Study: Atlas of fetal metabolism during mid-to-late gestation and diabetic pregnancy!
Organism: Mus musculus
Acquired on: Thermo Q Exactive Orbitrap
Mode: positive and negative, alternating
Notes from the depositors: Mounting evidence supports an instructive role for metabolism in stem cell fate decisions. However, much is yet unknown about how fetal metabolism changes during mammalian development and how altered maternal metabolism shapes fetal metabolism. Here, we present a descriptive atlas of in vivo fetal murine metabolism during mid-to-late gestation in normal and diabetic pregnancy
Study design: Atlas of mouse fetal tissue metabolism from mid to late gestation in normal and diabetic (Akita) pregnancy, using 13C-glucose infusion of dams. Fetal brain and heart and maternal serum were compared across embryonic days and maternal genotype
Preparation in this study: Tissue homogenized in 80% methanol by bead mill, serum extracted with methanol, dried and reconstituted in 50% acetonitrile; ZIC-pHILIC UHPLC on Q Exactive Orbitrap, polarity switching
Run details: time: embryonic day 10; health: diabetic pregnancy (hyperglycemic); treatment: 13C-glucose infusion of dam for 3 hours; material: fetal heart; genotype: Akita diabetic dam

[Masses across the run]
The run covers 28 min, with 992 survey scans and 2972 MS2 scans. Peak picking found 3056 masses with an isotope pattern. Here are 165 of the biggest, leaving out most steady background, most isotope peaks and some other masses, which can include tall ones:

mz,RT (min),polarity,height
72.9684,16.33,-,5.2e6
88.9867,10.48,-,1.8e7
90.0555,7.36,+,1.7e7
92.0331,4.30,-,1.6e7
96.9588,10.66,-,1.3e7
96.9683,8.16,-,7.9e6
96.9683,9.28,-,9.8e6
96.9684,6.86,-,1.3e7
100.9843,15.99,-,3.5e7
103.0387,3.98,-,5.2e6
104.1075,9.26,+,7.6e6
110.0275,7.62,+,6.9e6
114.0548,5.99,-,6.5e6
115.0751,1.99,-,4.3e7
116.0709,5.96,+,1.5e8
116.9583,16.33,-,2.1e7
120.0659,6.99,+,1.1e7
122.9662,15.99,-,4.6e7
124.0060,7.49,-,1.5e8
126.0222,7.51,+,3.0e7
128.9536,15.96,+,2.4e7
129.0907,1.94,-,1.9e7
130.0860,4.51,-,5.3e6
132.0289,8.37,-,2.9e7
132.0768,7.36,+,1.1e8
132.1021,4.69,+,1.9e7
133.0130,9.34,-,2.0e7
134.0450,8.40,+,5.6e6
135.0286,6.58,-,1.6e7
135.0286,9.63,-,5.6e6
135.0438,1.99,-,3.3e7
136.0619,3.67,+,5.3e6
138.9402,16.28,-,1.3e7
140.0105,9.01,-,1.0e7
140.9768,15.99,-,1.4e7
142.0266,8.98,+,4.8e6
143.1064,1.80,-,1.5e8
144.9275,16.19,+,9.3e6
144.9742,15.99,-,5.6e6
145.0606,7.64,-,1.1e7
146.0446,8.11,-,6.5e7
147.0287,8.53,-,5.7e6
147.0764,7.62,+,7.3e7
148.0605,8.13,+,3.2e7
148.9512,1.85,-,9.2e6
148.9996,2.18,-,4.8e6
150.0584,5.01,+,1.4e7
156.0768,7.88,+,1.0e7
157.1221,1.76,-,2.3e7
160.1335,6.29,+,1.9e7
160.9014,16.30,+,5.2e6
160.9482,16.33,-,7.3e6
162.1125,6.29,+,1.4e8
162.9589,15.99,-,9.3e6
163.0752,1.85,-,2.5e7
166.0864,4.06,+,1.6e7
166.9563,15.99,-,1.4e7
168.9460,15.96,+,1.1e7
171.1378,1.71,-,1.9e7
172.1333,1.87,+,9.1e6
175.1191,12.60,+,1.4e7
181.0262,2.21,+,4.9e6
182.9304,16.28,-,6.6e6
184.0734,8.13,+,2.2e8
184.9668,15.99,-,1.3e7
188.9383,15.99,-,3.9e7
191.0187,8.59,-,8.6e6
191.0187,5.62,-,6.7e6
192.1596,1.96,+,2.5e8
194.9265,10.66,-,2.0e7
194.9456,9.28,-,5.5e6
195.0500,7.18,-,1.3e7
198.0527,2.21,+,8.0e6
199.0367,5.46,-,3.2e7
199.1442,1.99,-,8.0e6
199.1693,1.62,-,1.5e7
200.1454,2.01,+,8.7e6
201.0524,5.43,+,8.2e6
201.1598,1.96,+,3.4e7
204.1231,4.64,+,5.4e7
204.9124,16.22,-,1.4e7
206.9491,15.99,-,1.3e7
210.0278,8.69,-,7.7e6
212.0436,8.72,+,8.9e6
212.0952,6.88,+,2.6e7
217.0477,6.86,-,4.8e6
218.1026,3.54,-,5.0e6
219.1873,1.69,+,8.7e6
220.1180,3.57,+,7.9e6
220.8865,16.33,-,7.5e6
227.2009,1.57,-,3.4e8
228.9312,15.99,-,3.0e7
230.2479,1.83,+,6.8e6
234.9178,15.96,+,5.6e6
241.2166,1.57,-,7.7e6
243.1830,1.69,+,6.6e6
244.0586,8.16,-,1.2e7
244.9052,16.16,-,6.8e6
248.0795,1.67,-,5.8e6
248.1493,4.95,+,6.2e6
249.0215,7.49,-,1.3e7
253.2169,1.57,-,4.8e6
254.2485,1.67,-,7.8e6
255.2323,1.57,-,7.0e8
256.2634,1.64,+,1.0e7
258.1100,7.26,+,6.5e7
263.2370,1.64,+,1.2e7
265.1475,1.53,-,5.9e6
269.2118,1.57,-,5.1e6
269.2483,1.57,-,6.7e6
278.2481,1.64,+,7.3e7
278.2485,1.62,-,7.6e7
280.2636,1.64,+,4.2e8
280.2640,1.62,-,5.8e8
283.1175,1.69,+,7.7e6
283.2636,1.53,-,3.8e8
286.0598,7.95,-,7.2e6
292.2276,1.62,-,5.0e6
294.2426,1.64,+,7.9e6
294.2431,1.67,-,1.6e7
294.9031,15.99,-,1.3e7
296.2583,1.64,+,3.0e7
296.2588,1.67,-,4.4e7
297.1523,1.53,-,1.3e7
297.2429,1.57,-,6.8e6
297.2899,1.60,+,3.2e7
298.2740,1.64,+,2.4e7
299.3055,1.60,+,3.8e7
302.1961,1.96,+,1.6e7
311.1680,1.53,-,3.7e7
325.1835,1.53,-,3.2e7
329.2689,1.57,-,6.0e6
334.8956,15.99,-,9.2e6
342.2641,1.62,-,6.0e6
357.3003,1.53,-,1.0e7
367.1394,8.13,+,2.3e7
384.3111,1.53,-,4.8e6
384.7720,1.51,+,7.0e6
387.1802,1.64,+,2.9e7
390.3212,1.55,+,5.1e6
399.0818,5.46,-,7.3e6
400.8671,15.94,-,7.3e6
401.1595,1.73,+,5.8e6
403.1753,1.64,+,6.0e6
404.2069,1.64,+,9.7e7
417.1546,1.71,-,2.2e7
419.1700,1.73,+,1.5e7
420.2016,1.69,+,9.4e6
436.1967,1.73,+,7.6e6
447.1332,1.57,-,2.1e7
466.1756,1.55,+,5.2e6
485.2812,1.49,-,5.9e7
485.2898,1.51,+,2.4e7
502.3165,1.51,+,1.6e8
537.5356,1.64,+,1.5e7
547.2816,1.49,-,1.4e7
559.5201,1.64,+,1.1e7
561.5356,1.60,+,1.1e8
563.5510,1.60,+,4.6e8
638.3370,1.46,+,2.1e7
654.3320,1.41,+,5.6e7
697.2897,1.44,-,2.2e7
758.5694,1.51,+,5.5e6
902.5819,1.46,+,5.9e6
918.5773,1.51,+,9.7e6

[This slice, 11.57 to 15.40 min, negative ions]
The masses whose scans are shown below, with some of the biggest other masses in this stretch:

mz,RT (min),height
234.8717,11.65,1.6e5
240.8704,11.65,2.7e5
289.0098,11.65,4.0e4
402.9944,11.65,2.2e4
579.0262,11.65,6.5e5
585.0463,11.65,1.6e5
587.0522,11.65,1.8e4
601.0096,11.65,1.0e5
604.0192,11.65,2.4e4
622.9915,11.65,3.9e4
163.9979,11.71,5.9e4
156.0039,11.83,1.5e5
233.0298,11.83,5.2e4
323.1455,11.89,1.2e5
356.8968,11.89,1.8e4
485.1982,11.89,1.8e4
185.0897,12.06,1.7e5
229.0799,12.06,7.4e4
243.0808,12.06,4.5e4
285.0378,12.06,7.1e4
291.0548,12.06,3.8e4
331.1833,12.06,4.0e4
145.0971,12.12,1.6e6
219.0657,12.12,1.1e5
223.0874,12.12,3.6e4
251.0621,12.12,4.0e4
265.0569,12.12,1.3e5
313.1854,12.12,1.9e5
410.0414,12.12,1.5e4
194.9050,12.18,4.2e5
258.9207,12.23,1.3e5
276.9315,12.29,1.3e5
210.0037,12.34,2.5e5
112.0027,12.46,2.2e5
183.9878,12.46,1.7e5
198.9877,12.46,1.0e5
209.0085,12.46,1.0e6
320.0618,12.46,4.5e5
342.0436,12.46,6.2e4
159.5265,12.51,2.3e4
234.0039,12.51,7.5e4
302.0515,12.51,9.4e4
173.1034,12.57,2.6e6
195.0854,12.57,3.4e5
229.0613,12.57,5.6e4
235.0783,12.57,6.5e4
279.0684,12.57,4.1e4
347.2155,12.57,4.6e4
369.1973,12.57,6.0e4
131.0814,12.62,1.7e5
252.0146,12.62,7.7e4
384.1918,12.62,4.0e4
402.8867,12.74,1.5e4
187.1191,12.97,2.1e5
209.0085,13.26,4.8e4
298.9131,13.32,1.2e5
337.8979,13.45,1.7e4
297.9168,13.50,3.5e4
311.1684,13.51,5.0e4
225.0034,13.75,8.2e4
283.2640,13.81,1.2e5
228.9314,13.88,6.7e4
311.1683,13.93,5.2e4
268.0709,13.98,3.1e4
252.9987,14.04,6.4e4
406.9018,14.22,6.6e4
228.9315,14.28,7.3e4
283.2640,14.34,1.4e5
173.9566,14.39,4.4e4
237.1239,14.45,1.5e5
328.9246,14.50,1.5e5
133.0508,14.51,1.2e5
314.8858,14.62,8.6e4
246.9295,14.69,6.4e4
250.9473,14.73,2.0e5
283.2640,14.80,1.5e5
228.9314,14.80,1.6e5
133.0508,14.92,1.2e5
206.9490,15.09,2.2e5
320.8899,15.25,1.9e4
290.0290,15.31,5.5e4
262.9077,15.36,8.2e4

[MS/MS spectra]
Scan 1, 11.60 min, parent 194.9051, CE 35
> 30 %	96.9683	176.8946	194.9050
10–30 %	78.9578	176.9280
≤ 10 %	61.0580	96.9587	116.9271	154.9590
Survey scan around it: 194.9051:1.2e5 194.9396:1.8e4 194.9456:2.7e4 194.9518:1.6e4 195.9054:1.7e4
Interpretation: Reads as inorganic or metal-containing ion. Confidence 0.80.

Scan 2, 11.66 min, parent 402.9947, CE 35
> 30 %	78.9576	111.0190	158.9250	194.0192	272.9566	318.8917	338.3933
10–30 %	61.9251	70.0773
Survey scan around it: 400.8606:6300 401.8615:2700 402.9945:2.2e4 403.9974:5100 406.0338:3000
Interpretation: Composition C9H13N2O12P2-; not identified further.

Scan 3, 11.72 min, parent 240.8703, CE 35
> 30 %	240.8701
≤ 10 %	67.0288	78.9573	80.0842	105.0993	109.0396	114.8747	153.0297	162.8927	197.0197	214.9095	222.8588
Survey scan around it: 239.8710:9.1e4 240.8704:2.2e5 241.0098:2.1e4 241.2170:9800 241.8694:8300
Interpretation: Reads as inorganic or metal-containing ion. Confidence 0.80.

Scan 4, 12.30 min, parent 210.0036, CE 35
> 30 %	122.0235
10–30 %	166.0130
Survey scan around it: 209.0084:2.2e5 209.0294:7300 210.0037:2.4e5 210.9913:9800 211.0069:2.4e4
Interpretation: Likely formula C8H5NO6 ([M-H]-, ion C8H4NO6-).

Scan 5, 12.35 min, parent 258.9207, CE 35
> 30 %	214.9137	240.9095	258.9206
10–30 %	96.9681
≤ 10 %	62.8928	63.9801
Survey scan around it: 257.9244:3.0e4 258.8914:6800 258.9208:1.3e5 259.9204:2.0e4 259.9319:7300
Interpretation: Reads as inorganic or metal-containing ion. This scan alone may not settle the call. Confidence 0.78.

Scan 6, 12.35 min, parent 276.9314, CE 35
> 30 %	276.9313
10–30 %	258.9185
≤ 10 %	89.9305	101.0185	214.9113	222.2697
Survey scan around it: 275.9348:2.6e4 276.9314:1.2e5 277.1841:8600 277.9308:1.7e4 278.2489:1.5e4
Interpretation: Reads as inorganic or metal-containing ion. Confidence 0.65.

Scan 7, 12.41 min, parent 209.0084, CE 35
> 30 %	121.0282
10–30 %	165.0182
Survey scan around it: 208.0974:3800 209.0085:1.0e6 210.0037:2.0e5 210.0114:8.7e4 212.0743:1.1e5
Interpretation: Best ion formula, uncertain: C9H5O6-. This scan alone may not settle the call.

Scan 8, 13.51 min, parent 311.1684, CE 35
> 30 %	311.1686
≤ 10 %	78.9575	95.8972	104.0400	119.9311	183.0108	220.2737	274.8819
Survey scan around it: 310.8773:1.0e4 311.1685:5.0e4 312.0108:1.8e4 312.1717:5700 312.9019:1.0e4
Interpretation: Composition C17H27O3S-; not identified further. This scan alone may not settle the call.

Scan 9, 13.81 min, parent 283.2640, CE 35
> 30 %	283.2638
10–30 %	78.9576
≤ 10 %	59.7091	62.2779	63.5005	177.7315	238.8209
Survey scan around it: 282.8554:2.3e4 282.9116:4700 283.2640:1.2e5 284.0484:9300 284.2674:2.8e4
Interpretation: Best ion formula, uncertain: C18H35O2-. This scan alone may not settle the call.

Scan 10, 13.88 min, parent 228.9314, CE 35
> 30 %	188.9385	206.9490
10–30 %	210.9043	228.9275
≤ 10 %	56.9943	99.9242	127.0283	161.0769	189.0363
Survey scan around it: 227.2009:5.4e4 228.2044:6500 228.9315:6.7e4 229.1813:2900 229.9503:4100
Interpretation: Reads as inorganic or metal-containing ion. Confidence 0.80.

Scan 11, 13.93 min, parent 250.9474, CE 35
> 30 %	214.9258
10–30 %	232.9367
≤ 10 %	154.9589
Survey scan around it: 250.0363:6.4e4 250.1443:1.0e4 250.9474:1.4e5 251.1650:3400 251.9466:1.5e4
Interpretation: Reads as inorganic or metal-containing ion. Confidence 0.80.

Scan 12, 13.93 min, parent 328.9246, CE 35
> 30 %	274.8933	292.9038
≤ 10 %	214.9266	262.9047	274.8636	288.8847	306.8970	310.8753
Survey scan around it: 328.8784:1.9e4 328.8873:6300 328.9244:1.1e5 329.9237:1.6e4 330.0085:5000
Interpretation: Reads as inorganic or metal-containing ion. Confidence 0.80.

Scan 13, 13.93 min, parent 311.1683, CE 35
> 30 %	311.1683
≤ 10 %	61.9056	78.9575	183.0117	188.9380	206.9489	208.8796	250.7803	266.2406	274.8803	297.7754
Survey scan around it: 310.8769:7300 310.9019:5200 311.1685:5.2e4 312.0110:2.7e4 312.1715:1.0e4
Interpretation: Composition C17H27O3S-; not identified further. This scan alone may not settle the call.

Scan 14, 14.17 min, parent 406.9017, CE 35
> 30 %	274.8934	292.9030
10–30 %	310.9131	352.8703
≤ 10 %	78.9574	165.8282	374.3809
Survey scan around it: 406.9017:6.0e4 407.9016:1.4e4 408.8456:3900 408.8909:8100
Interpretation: Reads as inorganic or metal-containing ion. Confidence 0.80.

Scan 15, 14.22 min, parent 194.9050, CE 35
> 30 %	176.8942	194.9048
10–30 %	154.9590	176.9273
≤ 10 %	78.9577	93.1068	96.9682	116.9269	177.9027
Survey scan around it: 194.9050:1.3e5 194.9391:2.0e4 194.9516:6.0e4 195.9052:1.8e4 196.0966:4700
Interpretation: Reads as inorganic or metal-containing ion. Confidence 0.80.

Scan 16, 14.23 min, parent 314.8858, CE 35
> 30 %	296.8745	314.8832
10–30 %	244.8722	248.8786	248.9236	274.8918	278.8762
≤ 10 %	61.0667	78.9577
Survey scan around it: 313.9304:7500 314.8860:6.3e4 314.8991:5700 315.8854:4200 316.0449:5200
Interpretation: Reads as inorganic or metal-containing ion. This scan alone may not settle the call. Confidence 0.78.

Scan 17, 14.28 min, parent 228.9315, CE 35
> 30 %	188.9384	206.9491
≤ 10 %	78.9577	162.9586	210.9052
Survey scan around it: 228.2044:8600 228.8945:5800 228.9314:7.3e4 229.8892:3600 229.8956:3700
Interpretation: Reads as inorganic or metal-containing ion. Confidence 0.80.

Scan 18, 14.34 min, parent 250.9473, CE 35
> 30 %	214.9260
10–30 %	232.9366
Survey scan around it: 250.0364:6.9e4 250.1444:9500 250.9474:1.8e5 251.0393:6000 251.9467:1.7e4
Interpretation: Reads as inorganic or metal-containing ion. Confidence 0.80.

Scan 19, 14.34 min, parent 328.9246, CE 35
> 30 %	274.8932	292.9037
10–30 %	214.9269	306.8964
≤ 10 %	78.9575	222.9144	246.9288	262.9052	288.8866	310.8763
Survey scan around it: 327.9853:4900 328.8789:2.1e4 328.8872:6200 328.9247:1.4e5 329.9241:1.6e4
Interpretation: Reads as inorganic or metal-containing ion. Confidence 0.80.

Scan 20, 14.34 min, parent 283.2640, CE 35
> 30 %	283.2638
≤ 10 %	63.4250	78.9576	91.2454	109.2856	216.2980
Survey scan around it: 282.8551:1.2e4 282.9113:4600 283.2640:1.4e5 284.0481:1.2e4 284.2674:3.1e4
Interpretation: Composition C18H35O2-; not identified further. This scan alone may not settle the call.

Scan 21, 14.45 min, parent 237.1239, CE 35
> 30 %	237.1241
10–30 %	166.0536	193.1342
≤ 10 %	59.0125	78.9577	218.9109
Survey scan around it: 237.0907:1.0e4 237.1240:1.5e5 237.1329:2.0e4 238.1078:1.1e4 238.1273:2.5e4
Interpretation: Best ion formula, uncertain: C12H17N2O3-. This scan alone may not settle the call.

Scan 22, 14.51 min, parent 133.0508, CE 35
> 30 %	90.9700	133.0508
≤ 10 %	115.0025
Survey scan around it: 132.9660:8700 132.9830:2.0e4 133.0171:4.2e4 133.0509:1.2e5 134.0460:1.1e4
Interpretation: Best ion formula, uncertain: C5H9O4-. This scan alone may not settle the call.

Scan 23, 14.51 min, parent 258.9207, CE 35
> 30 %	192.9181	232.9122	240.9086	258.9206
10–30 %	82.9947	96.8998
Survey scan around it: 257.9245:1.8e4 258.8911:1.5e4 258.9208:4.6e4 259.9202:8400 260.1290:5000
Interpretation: Reads as inorganic or metal-containing ion. Confidence 0.80.

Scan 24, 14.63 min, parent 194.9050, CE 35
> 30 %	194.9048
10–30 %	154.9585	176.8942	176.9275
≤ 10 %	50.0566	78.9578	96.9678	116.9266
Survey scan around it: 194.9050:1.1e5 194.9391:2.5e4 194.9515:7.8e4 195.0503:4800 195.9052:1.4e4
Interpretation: Reads as inorganic or metal-containing ion. Confidence 0.80. The spectrum may be mixed.

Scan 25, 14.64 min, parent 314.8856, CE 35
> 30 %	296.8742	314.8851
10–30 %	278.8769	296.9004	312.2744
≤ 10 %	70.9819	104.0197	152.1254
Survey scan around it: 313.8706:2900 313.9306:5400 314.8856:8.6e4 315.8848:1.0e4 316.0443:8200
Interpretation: Reads as inorganic or metal-containing ion. Confidence 0.65.

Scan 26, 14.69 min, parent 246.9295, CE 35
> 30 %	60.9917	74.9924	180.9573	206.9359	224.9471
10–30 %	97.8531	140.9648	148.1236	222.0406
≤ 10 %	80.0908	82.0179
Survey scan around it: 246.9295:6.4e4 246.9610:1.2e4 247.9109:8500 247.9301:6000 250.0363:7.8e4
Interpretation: Reads as inorganic or metal-containing ion. Confidence 0.80.

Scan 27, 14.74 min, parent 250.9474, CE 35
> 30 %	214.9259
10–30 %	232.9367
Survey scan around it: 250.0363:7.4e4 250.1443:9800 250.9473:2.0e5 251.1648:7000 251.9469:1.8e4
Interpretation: Reads as inorganic or metal-containing ion. Confidence 0.80.

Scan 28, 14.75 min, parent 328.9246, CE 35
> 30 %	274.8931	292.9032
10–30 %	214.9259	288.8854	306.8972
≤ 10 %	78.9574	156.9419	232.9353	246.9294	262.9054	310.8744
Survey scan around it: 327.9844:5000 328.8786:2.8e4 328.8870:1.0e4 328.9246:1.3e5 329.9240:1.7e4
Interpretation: Reads as inorganic or metal-containing ion. Confidence 0.80.

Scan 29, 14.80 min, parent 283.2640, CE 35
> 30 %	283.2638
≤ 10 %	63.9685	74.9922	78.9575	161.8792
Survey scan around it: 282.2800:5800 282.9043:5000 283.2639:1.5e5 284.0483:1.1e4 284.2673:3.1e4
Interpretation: Best ion formula, uncertain: C18H35O2-.

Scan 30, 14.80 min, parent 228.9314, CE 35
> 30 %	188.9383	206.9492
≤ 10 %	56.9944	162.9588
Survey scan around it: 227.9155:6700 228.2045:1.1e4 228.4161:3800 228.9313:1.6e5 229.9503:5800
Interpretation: Reads as inorganic or metal-containing ion. Confidence 0.80.

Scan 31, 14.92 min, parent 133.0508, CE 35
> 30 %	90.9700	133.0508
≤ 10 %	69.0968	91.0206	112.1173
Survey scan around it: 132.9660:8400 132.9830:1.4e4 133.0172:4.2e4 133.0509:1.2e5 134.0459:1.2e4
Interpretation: Best ion formula, uncertain: C5H9O4-.

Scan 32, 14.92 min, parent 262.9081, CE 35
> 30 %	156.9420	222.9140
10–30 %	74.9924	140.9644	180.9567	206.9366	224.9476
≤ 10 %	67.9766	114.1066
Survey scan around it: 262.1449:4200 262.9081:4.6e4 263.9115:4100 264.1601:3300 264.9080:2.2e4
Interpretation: Reads as inorganic or metal-containing ion. Confidence 0.80.

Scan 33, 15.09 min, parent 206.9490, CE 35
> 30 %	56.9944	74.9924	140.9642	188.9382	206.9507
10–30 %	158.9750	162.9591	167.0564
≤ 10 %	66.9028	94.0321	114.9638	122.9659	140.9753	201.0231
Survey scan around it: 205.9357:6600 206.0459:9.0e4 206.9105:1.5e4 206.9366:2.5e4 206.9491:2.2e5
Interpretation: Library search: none. No formula scored well. Precursor loses H2O to 188.9382, CO2 to 162.9591.

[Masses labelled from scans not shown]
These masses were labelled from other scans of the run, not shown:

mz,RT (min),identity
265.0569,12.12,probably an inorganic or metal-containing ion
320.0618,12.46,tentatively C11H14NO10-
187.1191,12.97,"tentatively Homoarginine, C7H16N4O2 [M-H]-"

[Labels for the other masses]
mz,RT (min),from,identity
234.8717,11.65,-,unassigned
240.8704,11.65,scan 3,probably an inorganic or metal-containing ion
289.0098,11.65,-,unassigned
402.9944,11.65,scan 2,probably C9H13N2O12P2-
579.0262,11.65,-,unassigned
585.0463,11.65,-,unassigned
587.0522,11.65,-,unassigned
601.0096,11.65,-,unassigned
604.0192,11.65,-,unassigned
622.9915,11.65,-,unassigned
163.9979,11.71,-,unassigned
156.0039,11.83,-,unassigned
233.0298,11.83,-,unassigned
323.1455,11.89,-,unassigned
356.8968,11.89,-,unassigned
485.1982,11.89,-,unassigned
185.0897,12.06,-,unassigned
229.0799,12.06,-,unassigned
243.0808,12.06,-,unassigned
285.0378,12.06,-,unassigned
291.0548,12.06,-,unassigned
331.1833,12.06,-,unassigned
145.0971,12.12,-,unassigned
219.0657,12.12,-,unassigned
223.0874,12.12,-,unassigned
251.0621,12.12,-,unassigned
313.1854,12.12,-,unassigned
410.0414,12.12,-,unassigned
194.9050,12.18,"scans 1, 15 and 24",probably an inorganic or metal-containing ion
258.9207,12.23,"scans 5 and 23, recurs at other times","probably an inorganic or metal-containing ion (perhaps background, or a peak's tail)"
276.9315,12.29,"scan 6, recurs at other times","probably an inorganic or metal-containing ion (perhaps background, or a peak's tail)"
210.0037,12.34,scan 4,probably C8H5NO6 [M-H]-
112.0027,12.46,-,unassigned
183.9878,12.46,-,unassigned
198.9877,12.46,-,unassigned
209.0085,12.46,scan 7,tentatively C9H5O6-
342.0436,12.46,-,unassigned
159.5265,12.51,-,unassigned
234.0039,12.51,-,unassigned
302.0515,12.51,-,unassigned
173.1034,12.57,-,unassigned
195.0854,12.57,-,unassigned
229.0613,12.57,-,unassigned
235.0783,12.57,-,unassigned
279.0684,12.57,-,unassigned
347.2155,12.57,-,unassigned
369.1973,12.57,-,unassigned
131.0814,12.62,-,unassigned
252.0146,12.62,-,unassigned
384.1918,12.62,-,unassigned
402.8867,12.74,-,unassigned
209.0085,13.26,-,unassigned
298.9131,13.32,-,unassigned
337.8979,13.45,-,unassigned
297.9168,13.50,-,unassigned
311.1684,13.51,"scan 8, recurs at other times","probably C17H27O3S- (perhaps background, or a peak's tail)"
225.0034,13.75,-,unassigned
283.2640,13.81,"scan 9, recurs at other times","tentatively C18H35O2- (perhaps background, or a peak's tail)"
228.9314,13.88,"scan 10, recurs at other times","probably an inorganic or metal-containing ion (perhaps background, or a peak's tail)"
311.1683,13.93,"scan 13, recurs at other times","probably C17H27O3S- (perhaps background, or a peak's tail)"
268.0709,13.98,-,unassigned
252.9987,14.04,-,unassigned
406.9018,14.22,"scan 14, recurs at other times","probably an inorganic or metal-containing ion (perhaps background, or a peak's tail)"
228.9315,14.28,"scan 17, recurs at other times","probably an inorganic or metal-containing ion (perhaps background, or a peak's tail)"
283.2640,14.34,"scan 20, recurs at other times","probably C18H35O2- (perhaps background, or a peak's tail)"
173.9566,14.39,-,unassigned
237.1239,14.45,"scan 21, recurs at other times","tentatively C12H17N2O3- (perhaps background, or a peak's tail)"
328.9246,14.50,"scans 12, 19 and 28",probably an inorganic or metal-containing ion
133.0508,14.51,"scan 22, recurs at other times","tentatively C5H9O4- (perhaps background, or a peak's tail)"
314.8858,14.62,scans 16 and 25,probably an inorganic or metal-containing ion
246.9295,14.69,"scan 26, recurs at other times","probably an inorganic or metal-containing ion (perhaps background, or a peak's tail)"
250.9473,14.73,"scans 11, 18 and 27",probably an inorganic or metal-containing ion
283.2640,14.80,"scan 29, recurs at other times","tentatively C18H35O2- (perhaps background, or a peak's tail)"
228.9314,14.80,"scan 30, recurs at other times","probably an inorganic or metal-containing ion (perhaps background, or a peak's tail)"
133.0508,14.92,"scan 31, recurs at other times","tentatively C5H9O4- (perhaps background, or a peak's tail)"
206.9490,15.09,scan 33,unassigned
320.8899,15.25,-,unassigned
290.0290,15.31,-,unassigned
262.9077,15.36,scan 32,probably an inorganic or metal-containing ion